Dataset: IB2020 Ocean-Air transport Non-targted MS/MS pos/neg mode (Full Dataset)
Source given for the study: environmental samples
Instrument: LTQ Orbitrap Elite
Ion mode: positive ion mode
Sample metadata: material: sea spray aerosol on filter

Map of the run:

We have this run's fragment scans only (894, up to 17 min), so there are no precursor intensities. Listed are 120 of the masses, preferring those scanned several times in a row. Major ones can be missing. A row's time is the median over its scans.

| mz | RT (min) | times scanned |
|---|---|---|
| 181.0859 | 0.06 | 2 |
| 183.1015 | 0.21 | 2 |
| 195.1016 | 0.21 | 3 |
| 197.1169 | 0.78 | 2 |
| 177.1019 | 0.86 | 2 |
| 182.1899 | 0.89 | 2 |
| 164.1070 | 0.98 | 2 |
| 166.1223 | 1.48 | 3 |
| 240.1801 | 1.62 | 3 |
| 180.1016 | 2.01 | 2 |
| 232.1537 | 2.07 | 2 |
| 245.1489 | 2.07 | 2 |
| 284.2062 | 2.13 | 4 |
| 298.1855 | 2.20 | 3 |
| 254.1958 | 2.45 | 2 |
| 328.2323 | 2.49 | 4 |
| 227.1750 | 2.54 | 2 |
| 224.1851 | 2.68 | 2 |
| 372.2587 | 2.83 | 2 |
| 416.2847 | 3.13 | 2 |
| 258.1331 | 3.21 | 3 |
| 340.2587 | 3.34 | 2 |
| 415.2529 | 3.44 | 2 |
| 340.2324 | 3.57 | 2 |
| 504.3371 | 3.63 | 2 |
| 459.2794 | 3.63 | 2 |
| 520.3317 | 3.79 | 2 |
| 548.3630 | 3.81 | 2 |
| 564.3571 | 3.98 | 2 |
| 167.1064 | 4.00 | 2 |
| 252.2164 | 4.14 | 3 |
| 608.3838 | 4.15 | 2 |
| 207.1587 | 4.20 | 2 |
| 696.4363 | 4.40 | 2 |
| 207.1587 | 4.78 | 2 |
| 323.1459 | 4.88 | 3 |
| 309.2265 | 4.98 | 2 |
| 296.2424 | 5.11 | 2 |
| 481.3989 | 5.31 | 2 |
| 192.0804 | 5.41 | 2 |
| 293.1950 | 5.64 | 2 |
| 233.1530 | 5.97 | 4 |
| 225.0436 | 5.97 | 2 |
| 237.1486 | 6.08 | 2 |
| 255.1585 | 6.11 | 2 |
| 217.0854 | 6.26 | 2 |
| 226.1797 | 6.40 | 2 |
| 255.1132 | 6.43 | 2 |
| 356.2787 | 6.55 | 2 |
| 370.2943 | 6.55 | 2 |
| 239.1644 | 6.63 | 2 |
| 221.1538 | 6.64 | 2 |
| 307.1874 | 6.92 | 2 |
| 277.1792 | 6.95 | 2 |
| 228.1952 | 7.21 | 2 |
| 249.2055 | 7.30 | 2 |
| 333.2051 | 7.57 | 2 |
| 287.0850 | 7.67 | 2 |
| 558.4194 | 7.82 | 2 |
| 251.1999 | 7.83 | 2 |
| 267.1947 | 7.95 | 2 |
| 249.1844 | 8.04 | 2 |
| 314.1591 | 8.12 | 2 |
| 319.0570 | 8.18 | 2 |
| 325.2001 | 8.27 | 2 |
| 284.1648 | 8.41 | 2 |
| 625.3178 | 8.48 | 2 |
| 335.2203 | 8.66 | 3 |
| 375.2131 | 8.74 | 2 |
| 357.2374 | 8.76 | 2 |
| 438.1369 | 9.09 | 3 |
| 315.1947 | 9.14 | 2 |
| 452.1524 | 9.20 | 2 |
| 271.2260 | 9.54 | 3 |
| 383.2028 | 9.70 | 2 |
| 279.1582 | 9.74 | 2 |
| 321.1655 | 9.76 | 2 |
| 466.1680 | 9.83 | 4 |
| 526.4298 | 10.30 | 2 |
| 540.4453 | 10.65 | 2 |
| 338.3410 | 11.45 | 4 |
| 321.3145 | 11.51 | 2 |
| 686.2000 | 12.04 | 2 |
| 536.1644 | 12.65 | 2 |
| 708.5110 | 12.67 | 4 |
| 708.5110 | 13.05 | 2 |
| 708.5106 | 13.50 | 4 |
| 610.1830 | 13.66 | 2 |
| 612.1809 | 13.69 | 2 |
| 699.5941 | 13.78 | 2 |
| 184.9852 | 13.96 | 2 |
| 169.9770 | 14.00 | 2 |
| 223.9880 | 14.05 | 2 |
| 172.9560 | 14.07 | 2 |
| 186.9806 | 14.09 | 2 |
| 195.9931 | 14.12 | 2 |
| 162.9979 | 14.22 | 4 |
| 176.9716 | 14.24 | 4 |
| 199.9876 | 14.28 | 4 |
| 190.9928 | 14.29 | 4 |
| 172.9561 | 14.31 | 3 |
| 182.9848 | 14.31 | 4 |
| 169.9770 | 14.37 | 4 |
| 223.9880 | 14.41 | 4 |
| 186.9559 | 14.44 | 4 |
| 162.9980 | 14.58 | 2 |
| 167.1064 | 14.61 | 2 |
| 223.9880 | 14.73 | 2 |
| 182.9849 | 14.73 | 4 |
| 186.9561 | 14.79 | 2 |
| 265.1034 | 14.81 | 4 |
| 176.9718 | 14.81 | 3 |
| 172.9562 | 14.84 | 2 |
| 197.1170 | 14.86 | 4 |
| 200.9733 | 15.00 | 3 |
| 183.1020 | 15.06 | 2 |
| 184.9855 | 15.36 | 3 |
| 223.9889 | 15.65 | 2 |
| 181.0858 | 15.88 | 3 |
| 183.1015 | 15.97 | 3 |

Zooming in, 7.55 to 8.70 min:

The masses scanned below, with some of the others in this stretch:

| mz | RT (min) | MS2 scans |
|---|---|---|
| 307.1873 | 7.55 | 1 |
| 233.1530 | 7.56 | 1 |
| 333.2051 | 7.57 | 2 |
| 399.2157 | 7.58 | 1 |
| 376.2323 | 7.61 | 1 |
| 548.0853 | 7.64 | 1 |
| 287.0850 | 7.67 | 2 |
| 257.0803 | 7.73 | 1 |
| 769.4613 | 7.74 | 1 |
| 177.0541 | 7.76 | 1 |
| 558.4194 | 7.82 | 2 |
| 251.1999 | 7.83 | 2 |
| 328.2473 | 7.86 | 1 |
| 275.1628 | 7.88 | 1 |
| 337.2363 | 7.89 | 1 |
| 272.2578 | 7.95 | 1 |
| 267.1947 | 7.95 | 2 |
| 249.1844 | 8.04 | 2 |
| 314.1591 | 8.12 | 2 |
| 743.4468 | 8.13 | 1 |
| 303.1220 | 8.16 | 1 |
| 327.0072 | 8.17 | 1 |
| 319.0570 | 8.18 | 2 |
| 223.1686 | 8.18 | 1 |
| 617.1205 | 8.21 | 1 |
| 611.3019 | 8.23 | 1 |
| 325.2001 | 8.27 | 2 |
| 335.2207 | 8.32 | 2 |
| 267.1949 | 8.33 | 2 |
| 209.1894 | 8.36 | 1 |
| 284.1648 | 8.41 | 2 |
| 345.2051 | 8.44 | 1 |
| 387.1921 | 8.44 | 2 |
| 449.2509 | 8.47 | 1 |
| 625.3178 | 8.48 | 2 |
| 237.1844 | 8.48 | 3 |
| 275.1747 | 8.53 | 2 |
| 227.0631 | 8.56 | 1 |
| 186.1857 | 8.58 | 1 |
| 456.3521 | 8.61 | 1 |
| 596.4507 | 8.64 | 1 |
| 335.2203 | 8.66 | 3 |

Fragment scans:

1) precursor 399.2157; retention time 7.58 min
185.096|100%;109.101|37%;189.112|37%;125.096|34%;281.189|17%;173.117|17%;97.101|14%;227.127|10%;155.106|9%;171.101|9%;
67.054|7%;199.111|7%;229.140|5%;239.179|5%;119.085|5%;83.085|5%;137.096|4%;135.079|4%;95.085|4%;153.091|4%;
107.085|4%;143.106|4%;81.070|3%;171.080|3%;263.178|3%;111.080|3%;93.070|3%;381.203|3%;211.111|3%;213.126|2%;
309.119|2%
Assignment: The ion is C24H31O5+. Estimated probability 0.97.
Peaks:
- 67.054 = C5H7+
- 83.085 = C6H11+
- 95.085 = C7H11+
- 97.101 = C7H13+
- 107.085 = C8H11+
- 109.101 = C8H13+
- 119.085 = C9H11+
- 125.096 = C8H13O+
- 135.079 = C9H11O+
- 137.096 = C9H13O+
- 153.091 = C9H13O2+
- 155.106 = C9H15O2+
- 171.101 = C9H15O3+
- 173.117 = C9H17O3+
- 185.096 = C13H13O+
- 189.112 = C9H17O4+
- 199.111 = C14H15O+
- 227.127 = C12H19O4+
- 239.179 = C18H23+
- 281.189 = C20H25O+

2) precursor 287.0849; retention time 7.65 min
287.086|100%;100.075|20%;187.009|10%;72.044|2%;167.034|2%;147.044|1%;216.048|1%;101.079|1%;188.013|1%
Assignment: Low-mass fragments fit 100.075 C5H10NO+, 72.044 C3H6NO+.

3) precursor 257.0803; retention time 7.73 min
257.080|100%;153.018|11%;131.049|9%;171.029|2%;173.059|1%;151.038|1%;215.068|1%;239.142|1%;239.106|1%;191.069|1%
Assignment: Neutral formula C15H12O4 ([M+H]+); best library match Pinocembrin, SMILES O=C1CC(c2ccccc2)Oc2cc(O)cc(O)c21. Compound class: Flavonoids.
Peaks:
- 131.049 = C9H7O+
- 151.038 = C8H7O3+
- 153.018 = C7H5O4+
- 173.059 = C11H9O2+ (C4H4O2 lost)
- 191.069 = C11H11O3+ (C4H2O lost)
- 257.080 = C15H13O4+ precursor

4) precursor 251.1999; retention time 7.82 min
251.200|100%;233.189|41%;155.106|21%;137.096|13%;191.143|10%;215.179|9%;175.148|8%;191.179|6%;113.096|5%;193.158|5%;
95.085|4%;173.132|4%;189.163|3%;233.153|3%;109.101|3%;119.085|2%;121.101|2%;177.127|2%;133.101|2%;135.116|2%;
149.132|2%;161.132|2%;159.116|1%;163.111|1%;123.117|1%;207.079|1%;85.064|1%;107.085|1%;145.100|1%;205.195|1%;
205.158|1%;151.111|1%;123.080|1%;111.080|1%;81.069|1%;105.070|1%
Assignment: Likely formula C16H26O2 ([M+H]+, ion C16H27O2+). Estimated probability 0.77.
Peaks:
- 95.085 = C7H11+
- 109.101 = C8H13+
- 113.096 = C7H13O+
- 119.085 = C9H11+
- 121.101 = C9H13+
- 133.101 = C10H13+
- 135.116 = C10H15+
- 137.096 = C9H13O+
- 149.132 = C11H17+
- 155.106 = C9H15O2+ (C7H12 lost)
- 173.132 = C13H17+
- 175.148 = C13H19+ (C3H8O2 lost)
- 177.127 = C12H17O+ (C4H10O lost)
- 189.163 = C14H21+ (C2H6O2 lost)
- 191.143 = C13H19O+ (C3H8O lost)
- 191.179 = C14H23+ (C2H4O2 lost)
- 193.158 = C13H21O+ (C3H6O lost)
- 215.179 = C16H23+ (2 H2O lost)
- 233.189 = C16H25O+ (H2O lost)
- 251.200 = C16H27O2+ precursor

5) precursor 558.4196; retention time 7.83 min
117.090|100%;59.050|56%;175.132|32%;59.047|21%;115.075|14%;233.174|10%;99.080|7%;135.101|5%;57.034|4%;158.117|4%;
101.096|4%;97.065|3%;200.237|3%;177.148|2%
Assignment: Tentatively PPG (9), CC(O)COC(C)COC(C)COC(C)COC(C)COC(C)COC(C)COC(C)COC(C)CO (C27H56O10, [M+NH4]+). Estimated probability 0.70. Likely class: Organooxygen compounds.
Ranked candidates for C27H56O10 [M+NH4]+:
- PPG (9), CC(O)COC(C)COC(C)COC(C)COC(C)COC(C)COC(C)COC(C)COC(C)CO 0.70
- something else 0.30
Peaks:
- 59.050 = C3H7O+
- 99.080 = C6H11O+
- 115.075 = C6H11O2+
- 117.090 = C6H13O2+
- 135.101 = C6H15O3+
- 175.132 = C9H19O3+
- 233.174 = C12H25O4+

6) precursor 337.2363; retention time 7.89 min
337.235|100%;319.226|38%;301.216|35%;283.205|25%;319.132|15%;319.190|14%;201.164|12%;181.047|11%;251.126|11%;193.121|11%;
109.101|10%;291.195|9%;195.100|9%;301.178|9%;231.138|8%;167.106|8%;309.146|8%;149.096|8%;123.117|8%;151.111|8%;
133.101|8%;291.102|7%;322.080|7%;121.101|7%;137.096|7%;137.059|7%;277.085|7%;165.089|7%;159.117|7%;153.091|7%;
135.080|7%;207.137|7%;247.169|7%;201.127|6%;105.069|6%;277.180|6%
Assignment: The ion is C20H33O4+. Estimated probability 1.00.
Peaks:
- 105.069 = C8H9+
- 109.101 = C8H13+
- 121.101 = C9H13+
- 123.117 = C9H15+
- 133.101 = C10H13+
- 135.080 = C9H11O+
- 137.059 = C8H9O2+
- 137.096 = C9H13O+
- 149.096 = C10H13O+
- 151.111 = C10H15O+
- 153.091 = C9H13O2+
- 159.117 = C12H15+
- 167.106 = C10H15O2+
- 193.121 = C12H17O2+
- 201.164 = C15H21+
- 207.137 = C13H19O2+
- 247.169 = C16H23O2+ (C4H10O2 lost)
- 277.180 = C17H25O3+ (C3H8O lost)
- 283.205 = C20H27O+ (3 H2O lost)
- 291.195 = C18H27O3+ (C2H6O lost)
- 319.226 = C20H31O3+ (H2O lost)
- 337.235 = C20H33O4+ precursor

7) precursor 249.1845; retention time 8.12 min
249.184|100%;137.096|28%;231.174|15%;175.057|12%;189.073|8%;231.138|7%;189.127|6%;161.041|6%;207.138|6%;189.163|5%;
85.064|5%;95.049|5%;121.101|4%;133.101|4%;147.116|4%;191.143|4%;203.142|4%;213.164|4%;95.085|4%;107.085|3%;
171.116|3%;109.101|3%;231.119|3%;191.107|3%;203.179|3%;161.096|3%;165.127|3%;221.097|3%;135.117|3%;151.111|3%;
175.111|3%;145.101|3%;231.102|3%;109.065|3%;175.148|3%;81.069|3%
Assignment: Likely formula C16H24O2 ([M+H]+, ion C16H25O2+). Estimated probability 0.72.
Peaks:
- 81.069 = C6H9+
- 85.064 = C5H9O+
- 95.049 = C6H7O+
- 95.085 = C7H11+
- 107.085 = C8H11+
- 109.065 = C7H9O+
- 109.101 = C8H13+
- 121.101 = C9H13+
- 133.101 = C10H13+
- 135.117 = C10H15+
- 137.096 = C9H13O+
- 145.101 = C11H13+
- 147.116 = C11H15+
- 151.111 = C10H15O+ (C6H10O lost)
- 161.096 = C11H13O+ (C5H12O lost)
- 165.127 = C11H17O+ (C5H8O lost)
- 171.116 = C13H15+
- 175.111 = C12H15O+ (C4H10O lost)
- 175.148 = C13H19+ (C3H6O2 lost)
- 189.127 = C13H17O+ (C3H8O lost)
- 189.163 = C14H21+ (C2H4O2 lost)
- 191.107 = C12H15O2+ (C4H10 lost)
- 191.143 = C13H19O+ (C3H6O lost)
- 203.142 = C14H19O+ (C2H6O lost)
- 203.179 = C15H23+ (CH2O2 lost)
- 207.138 = C13H19O2+ (C3H6 lost)
- 213.164 = C16H21+ (2 H2O lost)
- 231.174 = C16H23O+ (H2O lost)
- 249.184 = C16H25O2+ precursor

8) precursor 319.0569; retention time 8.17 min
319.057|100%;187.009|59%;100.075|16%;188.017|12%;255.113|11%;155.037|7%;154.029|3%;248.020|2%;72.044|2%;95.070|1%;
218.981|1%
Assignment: Likely formula C10H20N2O2S3 ([M+Na]+, ion C10H20N2NaO2S3+). Estimated probability 0.80.
Ranked candidates for C10H20N2O2S3 [M+Na]+:
- CCN(CC)C(=O)SSSC(=O)N(CC)CC (in silico) 0.20
- something else 0.80
Peaks:
- 100.075 = C5H10NO+
- 154.029 = C5H9NNaOS+
- 188.017 = C5H11NNaOS2+
- 255.113 = C10H20N2NaO2S+ (S2 lost)
- 319.057 = C10H20N2NaO2S3+ precursor

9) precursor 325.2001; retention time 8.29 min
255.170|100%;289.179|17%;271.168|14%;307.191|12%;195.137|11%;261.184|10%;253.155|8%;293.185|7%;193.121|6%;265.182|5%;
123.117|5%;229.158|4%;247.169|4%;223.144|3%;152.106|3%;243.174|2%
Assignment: The ion is C18H29O5+. A better scan would help confirm this.

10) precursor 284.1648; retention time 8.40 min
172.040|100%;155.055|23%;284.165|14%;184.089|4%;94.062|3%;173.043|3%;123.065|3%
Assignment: Tentative composition C13H27NNaO2S+. Estimated probability 0.57.
Peaks:
- 172.040 = C5H11NNaO2S+
- 284.165 = C13H27NNaO2S+ precursor

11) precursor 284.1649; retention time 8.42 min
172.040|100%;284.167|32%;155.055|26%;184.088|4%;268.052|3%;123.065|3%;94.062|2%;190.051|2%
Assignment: Tentative composition C13H27NNaO2S+. Estimated probability 0.57.
Peaks:
- 172.040 = C5H11NNaO2S+
- 284.167 = C13H27NNaO2S+ precursor

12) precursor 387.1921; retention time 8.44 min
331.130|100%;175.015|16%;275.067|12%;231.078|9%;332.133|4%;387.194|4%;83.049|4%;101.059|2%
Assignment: Tentative composition C21H27N2O5+. A better scan would help confirm this.

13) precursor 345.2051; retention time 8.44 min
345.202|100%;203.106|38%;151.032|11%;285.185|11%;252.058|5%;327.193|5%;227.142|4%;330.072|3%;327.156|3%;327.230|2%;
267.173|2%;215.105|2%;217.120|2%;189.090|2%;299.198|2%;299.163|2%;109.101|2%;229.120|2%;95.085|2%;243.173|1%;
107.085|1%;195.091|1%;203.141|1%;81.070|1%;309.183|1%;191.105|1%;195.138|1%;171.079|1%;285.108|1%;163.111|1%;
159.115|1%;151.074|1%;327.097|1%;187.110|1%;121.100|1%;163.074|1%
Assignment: Mass differences fit H2O to 327.193, C2H4O2 to 285.185. Candidate ion formulas, none certain: C21H29O4+, score 0.94. If right, neutral C21H28O4, [M+H]+. Assuming C21H29O4+: fragments: 299.163 C19H23O3+, 285.185 C19H25O2+, 267.173 C19H23O+, 227.142 C16H19O+, 215.105 C14H15O2+, 203.106 C13H15O2+, 189.090 C12H13O2+, 109.101 C8H13+, 95.085 C7H11+.

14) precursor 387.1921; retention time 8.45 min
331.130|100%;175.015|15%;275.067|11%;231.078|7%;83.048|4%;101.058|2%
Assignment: Tentative composition C21H27N2O5+. A better scan would help confirm this.

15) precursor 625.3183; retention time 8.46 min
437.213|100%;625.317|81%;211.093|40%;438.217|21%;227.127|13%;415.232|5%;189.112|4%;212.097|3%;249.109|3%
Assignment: Tentative composition C30H50NaO12+.
Peaks:
- 211.093 = C9H16NaO4+
- 227.127 = C12H19O4+
- 415.232 = C21H35O8+
- 437.213 = C21H34NaO8+
- 625.317 = C30H50NaO12+ precursor

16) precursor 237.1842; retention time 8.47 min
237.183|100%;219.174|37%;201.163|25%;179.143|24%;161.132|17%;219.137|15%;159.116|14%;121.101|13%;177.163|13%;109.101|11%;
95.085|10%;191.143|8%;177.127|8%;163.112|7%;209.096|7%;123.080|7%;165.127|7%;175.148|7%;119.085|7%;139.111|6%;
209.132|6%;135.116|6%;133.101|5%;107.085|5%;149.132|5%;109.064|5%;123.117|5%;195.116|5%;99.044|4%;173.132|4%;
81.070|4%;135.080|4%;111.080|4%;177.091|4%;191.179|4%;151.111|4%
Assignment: The ion is C15H25O2+. Estimated probability 1.00.
Peaks:
- 81.070 = C6H9+
- 95.085 = C7H11+
- 99.044 = C5H7O2+
- 107.085 = C8H11+
- 109.064 = C7H9O+
- 109.101 = C8H13+
- 111.080 = C7H11O+
- 119.085 = C9H11+
- 121.101 = C9H13+
- 123.080 = C8H11O+
- 123.117 = C9H15+
- 133.101 = C10H13+
- 135.080 = C9H11O+
- 135.116 = C10H15+
- 139.111 = C9H15O+ (C6H10O lost)
- 149.132 = C11H17+ (C4H8O2 lost)
- 151.111 = C10H15O+ (C5H10O lost)
- 159.116 = C12H15+
- 161.132 = C12H17+ (C3H8O2 lost)
- 163.112 = C11H15O+ (C4H10O lost)
- 165.127 = C11H17O+ (C4H8O lost)
- 173.132 = C13H17+
- 175.148 = C13H19+ (C2H6O2 lost)
- 177.127 = C12H17O+ (C3H8O lost)
- 177.163 = C13H21+ (C2H4O2 lost)
- 179.143 = C12H19O+ (C3H6O lost)
- 191.143 = C13H19O+ (C2H6O lost)
- 191.179 = C14H23+ (CH2O2 lost)
- 201.163 = C15H21+ (2 H2O lost)
- 219.174 = C15H23O+ (H2O lost)
- 237.183 = C15H25O2+ precursor

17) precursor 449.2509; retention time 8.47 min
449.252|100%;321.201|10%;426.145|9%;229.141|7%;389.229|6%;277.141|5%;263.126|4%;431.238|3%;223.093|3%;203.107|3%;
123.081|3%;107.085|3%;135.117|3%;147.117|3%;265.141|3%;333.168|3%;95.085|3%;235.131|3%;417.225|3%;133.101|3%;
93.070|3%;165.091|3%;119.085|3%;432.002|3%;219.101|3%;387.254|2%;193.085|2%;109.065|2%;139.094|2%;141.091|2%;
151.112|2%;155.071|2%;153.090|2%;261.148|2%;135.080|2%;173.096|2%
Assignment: Tentative composition C23H38NaO7+. A better scan would help confirm this. Estimated probability 0.64.
Peaks:
- 93.070 = C7H9+
- 95.085 = C7H11+
- 107.085 = C8H11+
- 109.065 = C7H9O+
- 119.085 = C9H11+
- 123.081 = C8H11O+
- 133.101 = C10H13+
- 135.080 = C9H11O+
- 135.117 = C10H15+
- 141.091 = C8H13O2+
- 147.117 = C11H15+
- 151.112 = C10H15O+
- 153.090 = C9H13O2+
- 155.071 = C8H11O3+
- 165.091 = C10H13O2+
- 173.096 = C12H13O+
- 193.085 = C11H13O3+
- 203.107 = C13H15O2+
- 219.101 = C13H15O3+
- 223.093 = C10H16NaO4+
- 229.141 = C10H22NaO4+
- 235.131 = C14H19O3+
- 261.148 = C16H21O3+
- 389.229 = C21H34NaO5+ (C2H4O2 lost)
- 417.225 = C22H34NaO6+ (CH4O lost)
- 431.238 = C23H36NaO6+ (H2O lost)
- 449.252 = C23H38NaO7+ precursor

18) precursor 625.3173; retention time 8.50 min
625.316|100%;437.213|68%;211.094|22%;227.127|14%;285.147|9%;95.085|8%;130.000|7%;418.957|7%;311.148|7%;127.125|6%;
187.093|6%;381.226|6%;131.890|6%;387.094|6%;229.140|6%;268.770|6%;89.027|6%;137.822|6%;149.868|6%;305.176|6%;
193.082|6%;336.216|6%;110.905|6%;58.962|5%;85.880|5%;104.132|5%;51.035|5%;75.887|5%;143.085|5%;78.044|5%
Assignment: Tentative composition C30H50NaO12+.
Peaks:
- 95.085 = C7H11+
- 143.085 = C11H11+
- 187.093 = C7H16NaO4+
- 193.082 = C9H14NaO3+
- 211.094 = C9H16NaO4+
- 227.127 = C12H19O4+
- 229.140 = C10H22NaO4+
- 285.147 = C18H21O3+
- 311.148 = C16H23O6+
- 381.226 = C21H33O6+
- 437.213 = C21H34NaO8+
- 625.316 = C30H50NaO12+ precursor

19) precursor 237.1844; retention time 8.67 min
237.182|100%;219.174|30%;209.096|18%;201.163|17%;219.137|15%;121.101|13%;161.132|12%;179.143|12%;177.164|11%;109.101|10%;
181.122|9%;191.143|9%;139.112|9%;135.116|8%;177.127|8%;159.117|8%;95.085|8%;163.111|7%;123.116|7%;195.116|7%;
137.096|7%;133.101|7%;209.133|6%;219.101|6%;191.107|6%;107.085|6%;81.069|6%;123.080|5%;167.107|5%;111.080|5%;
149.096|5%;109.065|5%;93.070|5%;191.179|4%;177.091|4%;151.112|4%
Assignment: Likely formula C15H24O2 ([M+H]+, ion C15H25O2+). Estimated probability 0.89.
Peaks:
- 81.069 = C6H9+
- 93.070 = C7H9+
- 95.085 = C7H11+
- 107.085 = C8H11+
- 109.065 = C7H9O+
- 109.101 = C8H13+
- 111.080 = C7H11O+
- 121.101 = C9H13+
- 123.080 = C8H11O+
- 123.116 = C9H15+
- 133.101 = C10H13+
- 135.116 = C10H15+
- 137.096 = C9H13O+
- 139.112 = C9H15O+ (C6H10O lost)
- 149.096 = C10H13O+ (C5H12O lost)
- 151.112 = C10H15O+ (C5H10O lost)
- 159.117 = C12H15+
- 161.132 = C12H17+ (C3H8O2 lost)
- 163.111 = C11H15O+ (C4H10O lost)
- 167.107 = C10H15O2+ (C5H10 lost)
- 177.127 = C12H17O+ (C3H8O lost)
- 177.164 = C13H21+ (C2H4O2 lost)
- 179.143 = C12H19O+ (C3H6O lost)
- 181.122 = C11H17O2+ (C4H8 lost)
- 191.179 = C14H23+ (CH2O2 lost)
- 201.163 = C15H21+ (2 H2O lost)
- 219.174 = C15H23O+ (H2O lost)
- 237.182 = C15H25O2+ precursor

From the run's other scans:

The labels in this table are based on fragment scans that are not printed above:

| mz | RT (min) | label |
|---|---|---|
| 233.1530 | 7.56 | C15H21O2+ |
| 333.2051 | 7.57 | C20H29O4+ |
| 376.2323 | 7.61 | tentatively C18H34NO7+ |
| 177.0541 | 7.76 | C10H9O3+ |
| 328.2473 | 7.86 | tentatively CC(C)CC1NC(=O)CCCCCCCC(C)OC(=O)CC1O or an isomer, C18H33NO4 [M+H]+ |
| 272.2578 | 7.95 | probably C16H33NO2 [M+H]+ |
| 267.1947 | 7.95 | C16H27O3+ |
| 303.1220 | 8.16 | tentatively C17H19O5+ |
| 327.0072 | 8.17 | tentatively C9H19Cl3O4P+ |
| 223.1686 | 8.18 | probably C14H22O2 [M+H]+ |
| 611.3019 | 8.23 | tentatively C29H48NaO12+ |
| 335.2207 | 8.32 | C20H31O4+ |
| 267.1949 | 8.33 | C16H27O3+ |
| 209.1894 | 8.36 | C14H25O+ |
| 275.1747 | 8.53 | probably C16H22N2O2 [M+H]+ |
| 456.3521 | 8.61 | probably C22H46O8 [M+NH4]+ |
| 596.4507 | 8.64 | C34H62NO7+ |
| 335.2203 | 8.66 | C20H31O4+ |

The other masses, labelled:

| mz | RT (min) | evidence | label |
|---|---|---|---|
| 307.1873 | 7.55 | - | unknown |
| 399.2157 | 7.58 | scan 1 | C24H31O5+ |
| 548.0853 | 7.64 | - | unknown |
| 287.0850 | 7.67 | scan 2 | unknown |
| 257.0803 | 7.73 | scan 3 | putatively Pinocembrin, C15H12O4 [M+H]+ |
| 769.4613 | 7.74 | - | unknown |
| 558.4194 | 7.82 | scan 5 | tentatively PPG (9), C27H56O10 [M+NH4]+, usually a lab contaminant |
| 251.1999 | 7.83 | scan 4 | probably C16H26O2 [M+H]+ |
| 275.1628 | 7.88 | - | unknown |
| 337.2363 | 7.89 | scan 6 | C20H33O4+ |
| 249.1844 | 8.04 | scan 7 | probably C16H24O2 [M+H]+ |
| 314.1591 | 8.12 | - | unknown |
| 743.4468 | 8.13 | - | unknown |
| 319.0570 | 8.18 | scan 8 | probably C10H20N2O2S3 [M+Na]+ |
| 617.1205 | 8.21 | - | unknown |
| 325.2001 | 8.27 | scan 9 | probably C18H29O5+ |
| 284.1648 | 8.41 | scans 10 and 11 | tentatively C13H27NNaO2S+ |
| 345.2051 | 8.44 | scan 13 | unknown |
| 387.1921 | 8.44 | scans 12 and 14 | tentatively C21H27N2O5+ |
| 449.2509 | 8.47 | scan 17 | tentatively C23H38NaO7+ |
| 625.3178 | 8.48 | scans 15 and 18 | tentatively C30H50NaO12+ |
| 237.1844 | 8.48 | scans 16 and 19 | probably C15H24O2 [M+H]+ |
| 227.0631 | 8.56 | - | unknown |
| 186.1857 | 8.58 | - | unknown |